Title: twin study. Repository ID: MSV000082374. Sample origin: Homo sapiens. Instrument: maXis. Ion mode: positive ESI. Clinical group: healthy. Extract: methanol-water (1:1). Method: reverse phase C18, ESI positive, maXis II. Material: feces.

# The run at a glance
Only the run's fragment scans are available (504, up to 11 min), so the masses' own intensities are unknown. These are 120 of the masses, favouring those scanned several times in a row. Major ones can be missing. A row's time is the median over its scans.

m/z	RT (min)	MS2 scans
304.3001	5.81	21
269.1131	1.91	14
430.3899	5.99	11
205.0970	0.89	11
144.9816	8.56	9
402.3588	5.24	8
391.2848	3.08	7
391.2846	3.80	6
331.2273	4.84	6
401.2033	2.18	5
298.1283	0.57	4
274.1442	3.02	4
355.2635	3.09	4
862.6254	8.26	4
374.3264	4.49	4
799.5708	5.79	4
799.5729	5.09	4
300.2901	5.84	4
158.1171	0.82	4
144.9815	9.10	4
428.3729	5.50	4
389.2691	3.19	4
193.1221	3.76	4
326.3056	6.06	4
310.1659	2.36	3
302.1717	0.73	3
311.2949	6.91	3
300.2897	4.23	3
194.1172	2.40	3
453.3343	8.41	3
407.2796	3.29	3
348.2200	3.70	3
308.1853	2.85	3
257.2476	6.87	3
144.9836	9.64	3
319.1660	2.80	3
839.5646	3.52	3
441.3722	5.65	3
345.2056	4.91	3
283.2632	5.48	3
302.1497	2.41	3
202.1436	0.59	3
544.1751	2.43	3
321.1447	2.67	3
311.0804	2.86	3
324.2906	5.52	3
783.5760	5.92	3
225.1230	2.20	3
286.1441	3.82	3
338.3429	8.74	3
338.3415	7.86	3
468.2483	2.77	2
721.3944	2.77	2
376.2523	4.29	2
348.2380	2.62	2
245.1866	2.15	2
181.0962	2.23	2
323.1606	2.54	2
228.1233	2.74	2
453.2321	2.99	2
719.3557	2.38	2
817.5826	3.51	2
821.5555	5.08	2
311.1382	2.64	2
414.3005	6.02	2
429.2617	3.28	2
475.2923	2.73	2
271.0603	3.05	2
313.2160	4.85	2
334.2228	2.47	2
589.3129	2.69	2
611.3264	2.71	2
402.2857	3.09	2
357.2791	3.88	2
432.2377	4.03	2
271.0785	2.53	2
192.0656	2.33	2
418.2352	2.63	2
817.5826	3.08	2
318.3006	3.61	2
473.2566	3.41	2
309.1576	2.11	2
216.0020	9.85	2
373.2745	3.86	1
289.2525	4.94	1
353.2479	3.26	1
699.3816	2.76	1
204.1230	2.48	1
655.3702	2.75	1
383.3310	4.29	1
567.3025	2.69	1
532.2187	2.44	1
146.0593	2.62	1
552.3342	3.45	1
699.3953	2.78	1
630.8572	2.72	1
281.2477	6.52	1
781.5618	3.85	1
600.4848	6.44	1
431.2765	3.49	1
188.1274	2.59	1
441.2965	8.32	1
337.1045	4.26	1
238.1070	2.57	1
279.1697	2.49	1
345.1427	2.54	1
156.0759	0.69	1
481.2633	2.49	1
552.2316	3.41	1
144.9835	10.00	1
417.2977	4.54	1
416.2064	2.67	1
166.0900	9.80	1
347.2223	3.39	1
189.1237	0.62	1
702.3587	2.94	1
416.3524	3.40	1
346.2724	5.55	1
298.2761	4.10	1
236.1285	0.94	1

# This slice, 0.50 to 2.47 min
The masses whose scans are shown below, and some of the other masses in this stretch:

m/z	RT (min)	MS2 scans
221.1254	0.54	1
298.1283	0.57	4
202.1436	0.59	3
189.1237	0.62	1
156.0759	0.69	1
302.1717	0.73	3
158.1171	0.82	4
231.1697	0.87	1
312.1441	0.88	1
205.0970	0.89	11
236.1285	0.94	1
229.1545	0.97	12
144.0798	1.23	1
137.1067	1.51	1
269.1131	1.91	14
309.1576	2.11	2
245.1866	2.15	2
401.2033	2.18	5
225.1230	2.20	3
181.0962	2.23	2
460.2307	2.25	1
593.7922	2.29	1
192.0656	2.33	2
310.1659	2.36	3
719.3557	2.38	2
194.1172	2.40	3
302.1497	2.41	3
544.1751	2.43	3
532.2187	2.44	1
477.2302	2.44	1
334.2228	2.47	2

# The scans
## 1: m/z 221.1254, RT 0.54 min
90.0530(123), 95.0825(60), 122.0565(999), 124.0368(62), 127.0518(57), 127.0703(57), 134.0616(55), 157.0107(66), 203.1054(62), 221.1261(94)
The ion is C10H18N2NaO2+. A better scan would help confirm this.
Fragment ions:
  122.0565 C5H9NNaO+
  124.0368 C4H7NNaO2+
  221.1261 precursor

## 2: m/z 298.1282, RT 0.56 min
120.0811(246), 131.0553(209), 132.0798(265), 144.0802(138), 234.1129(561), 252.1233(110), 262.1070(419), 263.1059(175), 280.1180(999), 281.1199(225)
Likely formula C14H19NO6 ([M+H]+, ion C14H20NO6+). Likely class: Carboxylic acids and derivatives.
Fragment ions:
  120.0811 C8H10N+
  132.0798 C9H10N+
  144.0802 C10H10N+
  234.1129 C13H16NO3+
  252.1233 C13H18NO4+
  262.1070 C14H16NO4+
  280.1180 C14H18NO5+
Ranked candidates for C14H19NO6 [M+H]+:
  O=C(O)C(Cc1ccccc1)NCC1(O)OCC(O)C1O 24%
  O=C(O)C(Cc1ccccc1)NCC(=O)C(O)C(O)CO 19%
  none of these 57%

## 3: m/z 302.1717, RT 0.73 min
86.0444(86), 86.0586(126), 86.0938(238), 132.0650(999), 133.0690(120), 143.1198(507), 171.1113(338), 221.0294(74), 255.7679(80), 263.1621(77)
Likely formula C13H23N3O5 ([M+H]+, ion C13H24N3O5+).
Fragment ions:
  86.0586 C4H8NO+
  132.0650 C5H10NO3+
  171.1113 C8H15N2O2+
Ranked candidates for C13H23N3O5 [M+H]+:
  CC(C)CC(NC(=O)CN)C(=O)N1CC(O)CC1C(=O)O 22%
  CCC(C)C(NC(=O)CN)C(=O)N1CC(O)CC1C(=O)O (in silico) 5%
  none of these 73%

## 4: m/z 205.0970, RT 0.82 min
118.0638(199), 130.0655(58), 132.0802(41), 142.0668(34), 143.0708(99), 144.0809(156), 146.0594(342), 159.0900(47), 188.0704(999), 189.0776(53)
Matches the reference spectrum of Tryptophan. Formula C11H12N2O2, ion [M+H]+, structure NC(Cc1c[nH]c2ccccc12)C(=O)O. Alternative with the same formula: O=C(O)CNCc1c[nH]c2ccccc12.
Fragment ions:
  118.0638 C8H8N+
  130.0655 C9H8N+
  132.0802 C9H10N+
  144.0809 C10H10N+
  146.0594 C9H8NO+
  159.0900 C10H11N2+
  188.0704 C11H10NO2+

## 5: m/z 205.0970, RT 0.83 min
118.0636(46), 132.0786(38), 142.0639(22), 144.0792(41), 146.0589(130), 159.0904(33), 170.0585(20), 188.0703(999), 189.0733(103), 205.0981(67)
Tryptophan, C11H12N2O2, [M+H]+, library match (level 2). SMILES c1ccc2[nH]cc(CC(N)C(=O)O)c2c1 Ambiguous: O=C(O)CNCc1c[nH]c2ccccc12 fits too.
Fragment ions:
  118.0636 C8H8N+
  144.0792 C10H10N+
  146.0589 C9H8NO+
  159.0904 C10H11N2+
  170.0585 C11H8NO+
  188.0703 C11H10NO2+
  205.0981 precursor

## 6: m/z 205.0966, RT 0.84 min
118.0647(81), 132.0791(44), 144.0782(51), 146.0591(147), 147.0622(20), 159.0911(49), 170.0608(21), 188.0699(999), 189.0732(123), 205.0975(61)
[M+H]+, C11H12N2O2, c12ccccc1[nH]cc2CC(N)C(=O)O, Tryptophan [level 2] Alternative with the same formula: O=C(O)CNCc1c[nH]c2ccccc12.
Fragment ions:
  118.0647 C8H8N+
  132.0791 C9H10N+
  146.0591 C9H8NO+
  159.0911 C10H11N2+
  188.0699 C11H10NO2+
  205.0975 precursor

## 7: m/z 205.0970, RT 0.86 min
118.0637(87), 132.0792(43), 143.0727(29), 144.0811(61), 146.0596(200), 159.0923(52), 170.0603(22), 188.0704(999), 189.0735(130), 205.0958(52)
Level 2: Tryptophan | C11H12N2O2 | [M+H]+ | c1cccc2c(CC(N)C(=O)O)c[nH]c12 Alternative with the same formula: O=C(O)CNCc1c[nH]c2ccccc12.
Fragment ions:
  118.0637 C8H8N+
  132.0792 C9H10N+
  144.0811 C10H10N+
  146.0596 C9H8NO+
  170.0603 C11H8NO+
  188.0704 C11H10NO2+
  205.0958 precursor

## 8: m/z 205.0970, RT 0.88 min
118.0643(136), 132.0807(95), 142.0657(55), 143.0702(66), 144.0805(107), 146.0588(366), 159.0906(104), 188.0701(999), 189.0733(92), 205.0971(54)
Tryptophan, C11H12N2O2, [M+H]+, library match (level 2). SMILES NC(Cc1c[nH]c2ccccc12)C(=O)O Could also be O=C(O)CNCc1c[nH]c2ccccc12.
Fragment ions:
  118.0643 C8H8N+
  132.0807 C9H10N+
  142.0657 C10H8N+
  144.0805 C10H10N+
  146.0588 C9H8NO+
  159.0906 C10H11N2+
  188.0701 C11H10NO2+
  205.0971 precursor

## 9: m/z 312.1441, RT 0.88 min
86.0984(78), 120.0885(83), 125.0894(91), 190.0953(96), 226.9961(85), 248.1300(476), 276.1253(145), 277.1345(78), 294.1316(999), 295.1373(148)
Best ion formula, uncertain: C15H22NO6+.
Fragment ions:
  294.1316 C15H20NO5+

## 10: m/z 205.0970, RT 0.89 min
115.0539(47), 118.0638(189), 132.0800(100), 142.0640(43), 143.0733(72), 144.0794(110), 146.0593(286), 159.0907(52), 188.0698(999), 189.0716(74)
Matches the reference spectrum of Tryptophan. Formula C11H12N2O2, ion [M+H]+, structure NC(Cc1c[nH]c2ccccc12)C(=O)O. Ambiguous: O=C(O)CNCc1c[nH]c2ccccc12 fits too.
Fragment ions:
  115.0539 C9H7+
  118.0638 C8H8N+
  132.0800 C9H10N+
  142.0640 C10H8N+
  144.0794 C10H10N+
  146.0593 C9H8NO+
  159.0907 C10H11N2+
  188.0698 C11H10NO2+

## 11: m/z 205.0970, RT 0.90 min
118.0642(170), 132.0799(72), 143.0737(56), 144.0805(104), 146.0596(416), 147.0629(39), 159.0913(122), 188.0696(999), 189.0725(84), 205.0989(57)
Level 2: Tryptophan | C11H12N2O2 | [M+H]+ | NC(Cc1c[nH]c2ccccc12)C(=O)O The isomer O=C(O)CNCc1c[nH]c2ccccc12 fits about as well.
Fragment ions:
  118.0642 C8H8N+
  132.0799 C9H10N+
  144.0805 C10H10N+
  146.0596 C9H8NO+
  159.0913 C10H11N2+
  188.0696 C11H10NO2+

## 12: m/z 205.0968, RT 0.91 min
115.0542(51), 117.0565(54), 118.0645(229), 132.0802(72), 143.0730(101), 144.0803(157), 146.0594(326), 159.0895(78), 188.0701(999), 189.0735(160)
Level 2: Tryptophan | C11H12N2O2 | [M+H]+ | NC(Cc1c[nH]c2ccccc12)C(=O)O No standard was run, so an isomer is possible.
Fragment ions:
  115.0542 C9H7+
  118.0645 C8H8N+ (piece *c1c[nH]c2ccccc12)
  132.0802 C9H10N+ (piece *Cc1c[nH]c2ccccc12)
  143.0730 C10H9N+•
  144.0803 C10H10N+
  146.0594 C9H8NO+
  188.0701 C11H10NO2+

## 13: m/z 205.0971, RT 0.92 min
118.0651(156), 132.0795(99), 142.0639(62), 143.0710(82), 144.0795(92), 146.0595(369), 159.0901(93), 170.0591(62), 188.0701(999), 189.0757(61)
Level 2: Tryptophan | C11H12N2O2 | [M+H]+ | NC(Cc1c[nH]c2ccccc12)C(=O)O Ambiguous: O=C(O)CNCc1c[nH]c2ccccc12 fits too.
Fragment ions:
  118.0651 C8H8N+
  132.0795 C9H10N+
  142.0639 C10H8N+
  144.0795 C10H10N+
  146.0595 C9H8NO+
  159.0901 C10H11N2+
  170.0591 C11H8NO+
  188.0701 C11H10NO2+

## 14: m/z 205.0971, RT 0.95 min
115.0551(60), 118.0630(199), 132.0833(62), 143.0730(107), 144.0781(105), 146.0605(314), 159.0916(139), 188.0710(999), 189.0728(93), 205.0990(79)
[M+H]+ of Tryptophan (C11H12N2O2); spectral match. NC(Cc1c[nH]c2ccccc12)C(=O)O.
Fragment ions:
  143.0730 C10H9N+•
  146.0605 C9H8NO+
  159.0916 C10H11N2+ tryptophan immonium
  188.0710 C11H10NO2+

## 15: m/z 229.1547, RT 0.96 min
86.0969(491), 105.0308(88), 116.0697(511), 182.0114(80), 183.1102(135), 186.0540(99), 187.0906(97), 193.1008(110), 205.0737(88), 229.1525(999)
Likely formula C11H20N2O3 ([M+H]+, ion C11H21N2O3+).
Fragment ions:
  86.0969 C5H12N+
  116.0697 C5H10NO2+
  229.1525 precursor
Ranked candidates for C11H20N2O3 [M+H]+:
  H-Ile-Pro-OH, CCC(C)C(N)C(=O)N1CCCC1C(=O)O 13%
  Leucylproline, CC(C)CC(N)C(=O)N1CCCC1C(=O)O 9%
  none of these 78%

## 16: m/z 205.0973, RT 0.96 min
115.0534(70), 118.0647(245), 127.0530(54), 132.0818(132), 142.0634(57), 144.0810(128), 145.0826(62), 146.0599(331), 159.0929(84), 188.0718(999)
[M+H]+ of Tryptophan (C11H12N2O2); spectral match. NC(Cc1c[nH]c2ccccc12)C(=O)O Could also be O=C(O)CNCc1c[nH]c2ccccc12.
Fragment ions:
  115.0534 C9H7+
  118.0647 C8H8N+
  142.0634 C10H8N+
  144.0810 C10H10N+
  146.0599 C9H8NO+

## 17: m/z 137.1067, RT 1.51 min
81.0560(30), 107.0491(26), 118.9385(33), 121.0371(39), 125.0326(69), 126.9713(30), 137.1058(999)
Best ion formula, uncertain: C8H13N2+.

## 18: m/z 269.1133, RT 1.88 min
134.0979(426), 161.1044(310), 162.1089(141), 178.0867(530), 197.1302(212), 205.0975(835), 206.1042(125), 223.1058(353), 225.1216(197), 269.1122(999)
Likely formula C12H16N2O5 ([M+H]+, ion C12H17N2O5+).
Fragment ions:
  178.0867 C10H12NO2+
  205.0975 C11H13N2O2+
  206.1042 C11H14N2O2+•
  223.1058 C11H15N2O3+
  225.1216 C11H17N2O3+
  269.1122 precursor
Ranked candidates for C12H16N2O5 [M+H]+:
  NC(CCCCn1c(C=O)ccc1C(=O)O)C(=O)O (in silico) 18%
  none of these 82%

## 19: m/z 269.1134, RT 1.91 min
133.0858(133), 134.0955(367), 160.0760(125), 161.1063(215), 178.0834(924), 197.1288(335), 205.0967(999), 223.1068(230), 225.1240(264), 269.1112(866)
Likely formula C12H16N2O5 ([M+H]+, ion C12H17N2O5+). Likely class: Carboxylic acids and derivatives.
Fragment ions:
  133.0858 C6H13O3+
  134.0955 C9H12N+
  160.0760 C10H10NO+
  161.1063 C10H13N2+
  197.1288 C10H17N2O2+
  205.0967 C11H13N2O2+
  223.1068 C11H15N2O3+
  269.1112 precursor
Ranked candidates for C12H16N2O5 [M+H]+:
  NC(CCCCn1c(C=O)ccc1C(=O)O)C(=O)O (in silico) 18%
  none of these 82%

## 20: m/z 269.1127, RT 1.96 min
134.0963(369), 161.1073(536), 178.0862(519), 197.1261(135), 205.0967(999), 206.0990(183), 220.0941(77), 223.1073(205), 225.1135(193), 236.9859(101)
Likely formula C12H16N2O5 ([M+H]+, ion C12H17N2O5+). Likely class: Carboxylic acids and derivatives.
Fragment ions:
  134.0963 C9H12N+
  161.1073 C10H13N2+
  178.0862 C10H12NO2+
  197.1261 C10H17N2O2+
  205.0967 C11H13N2O2+
  223.1073 C11H15N2O3+
Ranked candidates for C12H16N2O5 [M+H]+:
  NC(CCCCn1c(C=O)ccc1C(=O)O)C(=O)O (in silico) 18%
  none of these 82%

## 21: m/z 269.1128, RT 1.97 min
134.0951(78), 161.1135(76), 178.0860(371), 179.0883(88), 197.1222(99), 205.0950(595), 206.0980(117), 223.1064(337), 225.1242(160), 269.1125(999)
Likely formula C12H16N2O5 ([M+H]+, ion C12H17N2O5+). Likely class: Carboxylic acids and derivatives.
Fragment ions:
  134.0951 C9H12N+
  178.0860 C10H12NO2+
  205.0950 C11H13N2O2+
  223.1064 C11H15N2O3+
  269.1125 precursor

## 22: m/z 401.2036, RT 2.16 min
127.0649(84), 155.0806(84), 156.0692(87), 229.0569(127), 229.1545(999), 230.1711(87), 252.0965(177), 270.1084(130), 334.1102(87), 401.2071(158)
Formula: undetermined. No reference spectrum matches.

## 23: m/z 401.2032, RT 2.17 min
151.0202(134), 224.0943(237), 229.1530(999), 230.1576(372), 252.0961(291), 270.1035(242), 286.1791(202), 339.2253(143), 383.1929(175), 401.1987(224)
Losses from the precursor: H2O to 383.1929. Formula: undetermined. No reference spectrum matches.

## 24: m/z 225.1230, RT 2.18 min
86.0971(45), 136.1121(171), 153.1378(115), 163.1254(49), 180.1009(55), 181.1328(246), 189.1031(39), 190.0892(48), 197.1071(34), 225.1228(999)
Likely formula C11H16N2O3 ([M+H]+, ion C11H17N2O3+).
Fragment ions:
  86.0971 C5H12N+
  136.1121 C9H14N+
  153.1378 C9H17N2+
  180.1009 C10H14NO2+
  181.1328 C10H17N2O+
  225.1228 precursor

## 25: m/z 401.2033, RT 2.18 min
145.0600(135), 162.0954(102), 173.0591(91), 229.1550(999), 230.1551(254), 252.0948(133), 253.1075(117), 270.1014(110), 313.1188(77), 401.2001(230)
Formula: undetermined. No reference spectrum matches.

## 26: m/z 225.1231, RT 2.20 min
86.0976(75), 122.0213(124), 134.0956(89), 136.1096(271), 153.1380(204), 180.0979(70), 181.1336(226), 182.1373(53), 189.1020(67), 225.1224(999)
Likely formula C11H16N2O3 ([M+H]+, ion C11H17N2O3+). A better scan would help confirm this.
Fragment ions:
  134.0956 C9H12N+
  153.1380 C9H17N2+
  181.1336 C10H17N2O+
  189.1020 C11H13N2O+
  225.1224 precursor

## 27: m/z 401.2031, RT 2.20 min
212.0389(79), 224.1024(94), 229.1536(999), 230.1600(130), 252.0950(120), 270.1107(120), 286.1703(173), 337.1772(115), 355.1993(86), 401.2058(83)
Formula: undetermined. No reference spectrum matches.

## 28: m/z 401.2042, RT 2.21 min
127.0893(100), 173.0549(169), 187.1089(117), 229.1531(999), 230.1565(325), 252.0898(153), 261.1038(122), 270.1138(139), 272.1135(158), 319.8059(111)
Formula: undetermined. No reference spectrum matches.

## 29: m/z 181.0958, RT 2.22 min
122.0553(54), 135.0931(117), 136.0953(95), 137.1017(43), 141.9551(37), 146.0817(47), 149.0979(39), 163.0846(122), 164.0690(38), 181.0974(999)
The ion is C9H13N2O2+. A better scan would help confirm this.

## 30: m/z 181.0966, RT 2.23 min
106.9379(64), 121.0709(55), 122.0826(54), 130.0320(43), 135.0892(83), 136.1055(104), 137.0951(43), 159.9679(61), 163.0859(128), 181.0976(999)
Best ion formula, uncertain: C9H13N2O2+.

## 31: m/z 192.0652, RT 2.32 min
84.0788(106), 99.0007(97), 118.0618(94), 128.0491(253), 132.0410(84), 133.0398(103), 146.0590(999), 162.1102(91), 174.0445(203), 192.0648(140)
Likely formula C10H9NO3 ([M+H]+, ion C10H10NO3+).
Fragment ions:
  128.0491 C9H6N+
  146.0590 C9H8NO+
  192.0648 precursor
Ranked candidates for C10H9NO3 [M+H]+:
  (2-oxo-2,3-dihydro-1H-indol-3-yl)acetic acid, O=C(O)CC1C(O)=Nc2ccccc21 13%
  none of these 87%

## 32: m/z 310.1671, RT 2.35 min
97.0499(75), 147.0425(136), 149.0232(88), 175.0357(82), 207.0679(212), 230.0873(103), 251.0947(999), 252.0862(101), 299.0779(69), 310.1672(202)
Best ion formula, uncertain: C16H24NO5+. A better scan would help confirm this. Some main peaks are unassigned, so the spectrum may be mixed.

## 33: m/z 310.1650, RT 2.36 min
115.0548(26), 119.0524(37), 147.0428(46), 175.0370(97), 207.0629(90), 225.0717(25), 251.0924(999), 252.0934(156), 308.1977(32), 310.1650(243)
Best ion formula, uncertain: C16H24NO5+. A better scan would help confirm this.

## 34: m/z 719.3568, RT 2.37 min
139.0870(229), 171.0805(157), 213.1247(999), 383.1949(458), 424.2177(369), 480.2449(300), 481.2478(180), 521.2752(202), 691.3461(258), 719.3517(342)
Low-mass fragments fit 139.0870 C7H11N2O+. Formula: undetermined. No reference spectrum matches.

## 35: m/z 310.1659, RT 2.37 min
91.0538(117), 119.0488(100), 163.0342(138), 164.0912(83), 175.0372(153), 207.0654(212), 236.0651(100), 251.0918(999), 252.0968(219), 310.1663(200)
Best ion formula, uncertain: C16H24NO5+. Likely class: Cinnamic acids and derivatives.
Fragment ions:
  91.0538 C7H7+
  119.0488 C8H7O+
  164.0912 C6H14NO4+
  207.0654 C11H11O4+
  236.0651 C12H12O5+•
  251.0918 C13H15O5+
  310.1663 precursor

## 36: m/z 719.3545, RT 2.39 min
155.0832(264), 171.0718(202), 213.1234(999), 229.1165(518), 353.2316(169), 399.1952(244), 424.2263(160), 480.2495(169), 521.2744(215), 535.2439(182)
Formula: undetermined. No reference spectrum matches.

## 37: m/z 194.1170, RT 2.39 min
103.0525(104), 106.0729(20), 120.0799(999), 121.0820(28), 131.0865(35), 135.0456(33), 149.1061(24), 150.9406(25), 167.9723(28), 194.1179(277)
Likely Ethyl L-phenylalanate, CCOC(=O)C(N)Cc1ccccc1 (C11H15NO2, [M+H]+). A better scan would help confirm this.
Fragment ions:
  120.0799 C8H10N+ phenylalanine immonium
  194.1179 precursor
Ranked candidates for C11H15NO2 [M+H]+:
  Ethyl L-phenylalanate, CCOC(=O)C(N)Cc1ccccc1 76%
  none of these 24%

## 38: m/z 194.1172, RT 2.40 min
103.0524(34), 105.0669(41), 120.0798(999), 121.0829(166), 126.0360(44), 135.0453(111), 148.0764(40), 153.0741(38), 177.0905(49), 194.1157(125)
[M+H]+ of C11H15NO2; best candidate, uncertain: Ethyl L-phenylalanate, CCOC(=O)C(N)Cc1ccccc1. A better scan would help confirm this.
Fragment ions:
  120.0798 C8H10N+
  177.0905 C11H13O2+
  194.1157 precursor
Ranked candidates for C11H15NO2 [M+H]+:
  Ethyl L-phenylalanate, CCOC(=O)C(N)Cc1ccccc1 58%
  none of these 42%

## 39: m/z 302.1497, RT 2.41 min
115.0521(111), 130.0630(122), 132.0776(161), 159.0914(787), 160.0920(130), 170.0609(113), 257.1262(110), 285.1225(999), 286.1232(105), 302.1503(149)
Tentatively trp-pro, NC(Cc1c[nH]c2ccccc12)C(=O)N1CCCC1C(=O)O or a related isomer (C16H19N3O3, [M+H]+). A better scan would help confirm this.
Fragment ions:
  159.0914 C10H11N2+
  257.1262 C15H17N2O2+
  285.1225 C16H17N2O3+
  302.1503 precursor
Ranked candidates for C16H19N3O3 [M+H]+:
  trp-pro, NC(Cc1c[nH]c2ccccc12)C(=O)N1CCCC1C(=O)O 46%
  NC(Cc1cc2ccccc2[nH]1)C(=O)N1CCCC1C(=O)O 5%
  none of these 49%

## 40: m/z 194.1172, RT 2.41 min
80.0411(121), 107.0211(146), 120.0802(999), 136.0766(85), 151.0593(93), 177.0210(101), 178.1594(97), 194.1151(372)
Likely formula C11H15NO2 ([M+H]+, ion C11H16NO2+).
Fragment ions:
  120.0802 C8H10N+
  194.1151 precursor
Ranked candidates for C11H15NO2 [M+H]+:
  Ethyl L-phenylalanate, CCOC(=O)C(N)Cc1ccccc1 7%
  COCCc1ccc(NC(C)=O)cc1 (in silico) 4%
  none of these 89%

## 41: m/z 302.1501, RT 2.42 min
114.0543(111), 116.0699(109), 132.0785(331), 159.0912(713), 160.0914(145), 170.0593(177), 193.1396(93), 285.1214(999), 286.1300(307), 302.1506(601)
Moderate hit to trp-pro, NC(Cc1c[nH]c2ccccc12)C(=O)N1CCCC1C(=O)O; C16H19N3O3 as [M+H]+. The formula is firmer than the structure.
Fragment ions:
  159.0912 C10H11N2+
  170.0593 C11H8NO+
  285.1214 C16H17N2O3+
  302.1506 precursor

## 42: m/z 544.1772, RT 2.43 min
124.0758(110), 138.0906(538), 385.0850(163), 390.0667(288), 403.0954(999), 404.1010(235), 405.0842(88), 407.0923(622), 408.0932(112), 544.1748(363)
Low-mass fragments fit 124.0758 C7H10NO+. Formula: undetermined. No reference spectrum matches.

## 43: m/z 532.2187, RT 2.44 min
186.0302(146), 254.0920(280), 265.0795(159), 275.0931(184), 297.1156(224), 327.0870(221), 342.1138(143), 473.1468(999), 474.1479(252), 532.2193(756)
Formula: undetermined. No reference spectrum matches.

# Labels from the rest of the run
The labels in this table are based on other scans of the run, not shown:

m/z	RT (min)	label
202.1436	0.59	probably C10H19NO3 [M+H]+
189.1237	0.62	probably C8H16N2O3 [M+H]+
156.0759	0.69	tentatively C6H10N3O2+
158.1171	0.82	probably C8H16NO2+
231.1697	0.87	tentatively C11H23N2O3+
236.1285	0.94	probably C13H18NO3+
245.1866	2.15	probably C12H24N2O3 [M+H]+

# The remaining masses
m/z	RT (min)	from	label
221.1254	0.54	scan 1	probably C10H18N2NaO2+
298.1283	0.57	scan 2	probably C14H19NO6 [M+H]+
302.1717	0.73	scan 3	probably C13H23N3O5 [M+H]+
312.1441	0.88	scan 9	tentatively C15H22NO6+
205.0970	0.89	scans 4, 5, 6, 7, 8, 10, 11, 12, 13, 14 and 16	putatively Tryptophan or an isomer, C11H12N2O2 [M+H]+
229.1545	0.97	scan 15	probably C11H20N2O3 [M+H]+
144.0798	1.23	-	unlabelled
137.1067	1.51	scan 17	tentatively C8H13N2+
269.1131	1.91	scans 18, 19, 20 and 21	probably C12H16N2O5 [M+H]+
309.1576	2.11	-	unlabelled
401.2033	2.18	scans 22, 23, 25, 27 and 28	unlabelled
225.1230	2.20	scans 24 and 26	probably C11H16N2O3 [M+H]+
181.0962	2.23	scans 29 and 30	probably C9H13N2O2+
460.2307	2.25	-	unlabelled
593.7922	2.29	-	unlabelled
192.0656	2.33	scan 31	probably C10H9NO3 [M+H]+
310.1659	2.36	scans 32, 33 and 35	tentatively C16H24NO5+ (the spectrum may be mixed)
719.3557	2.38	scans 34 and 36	unlabelled
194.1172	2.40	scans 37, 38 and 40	likely Ethyl L-phenylalanate, C11H15NO2 [M+H]+
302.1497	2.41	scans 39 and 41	tentatively trp-pro or an isomer, C16H19N3O3 [M+H]+
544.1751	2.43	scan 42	unlabelled
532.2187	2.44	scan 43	unlabelled
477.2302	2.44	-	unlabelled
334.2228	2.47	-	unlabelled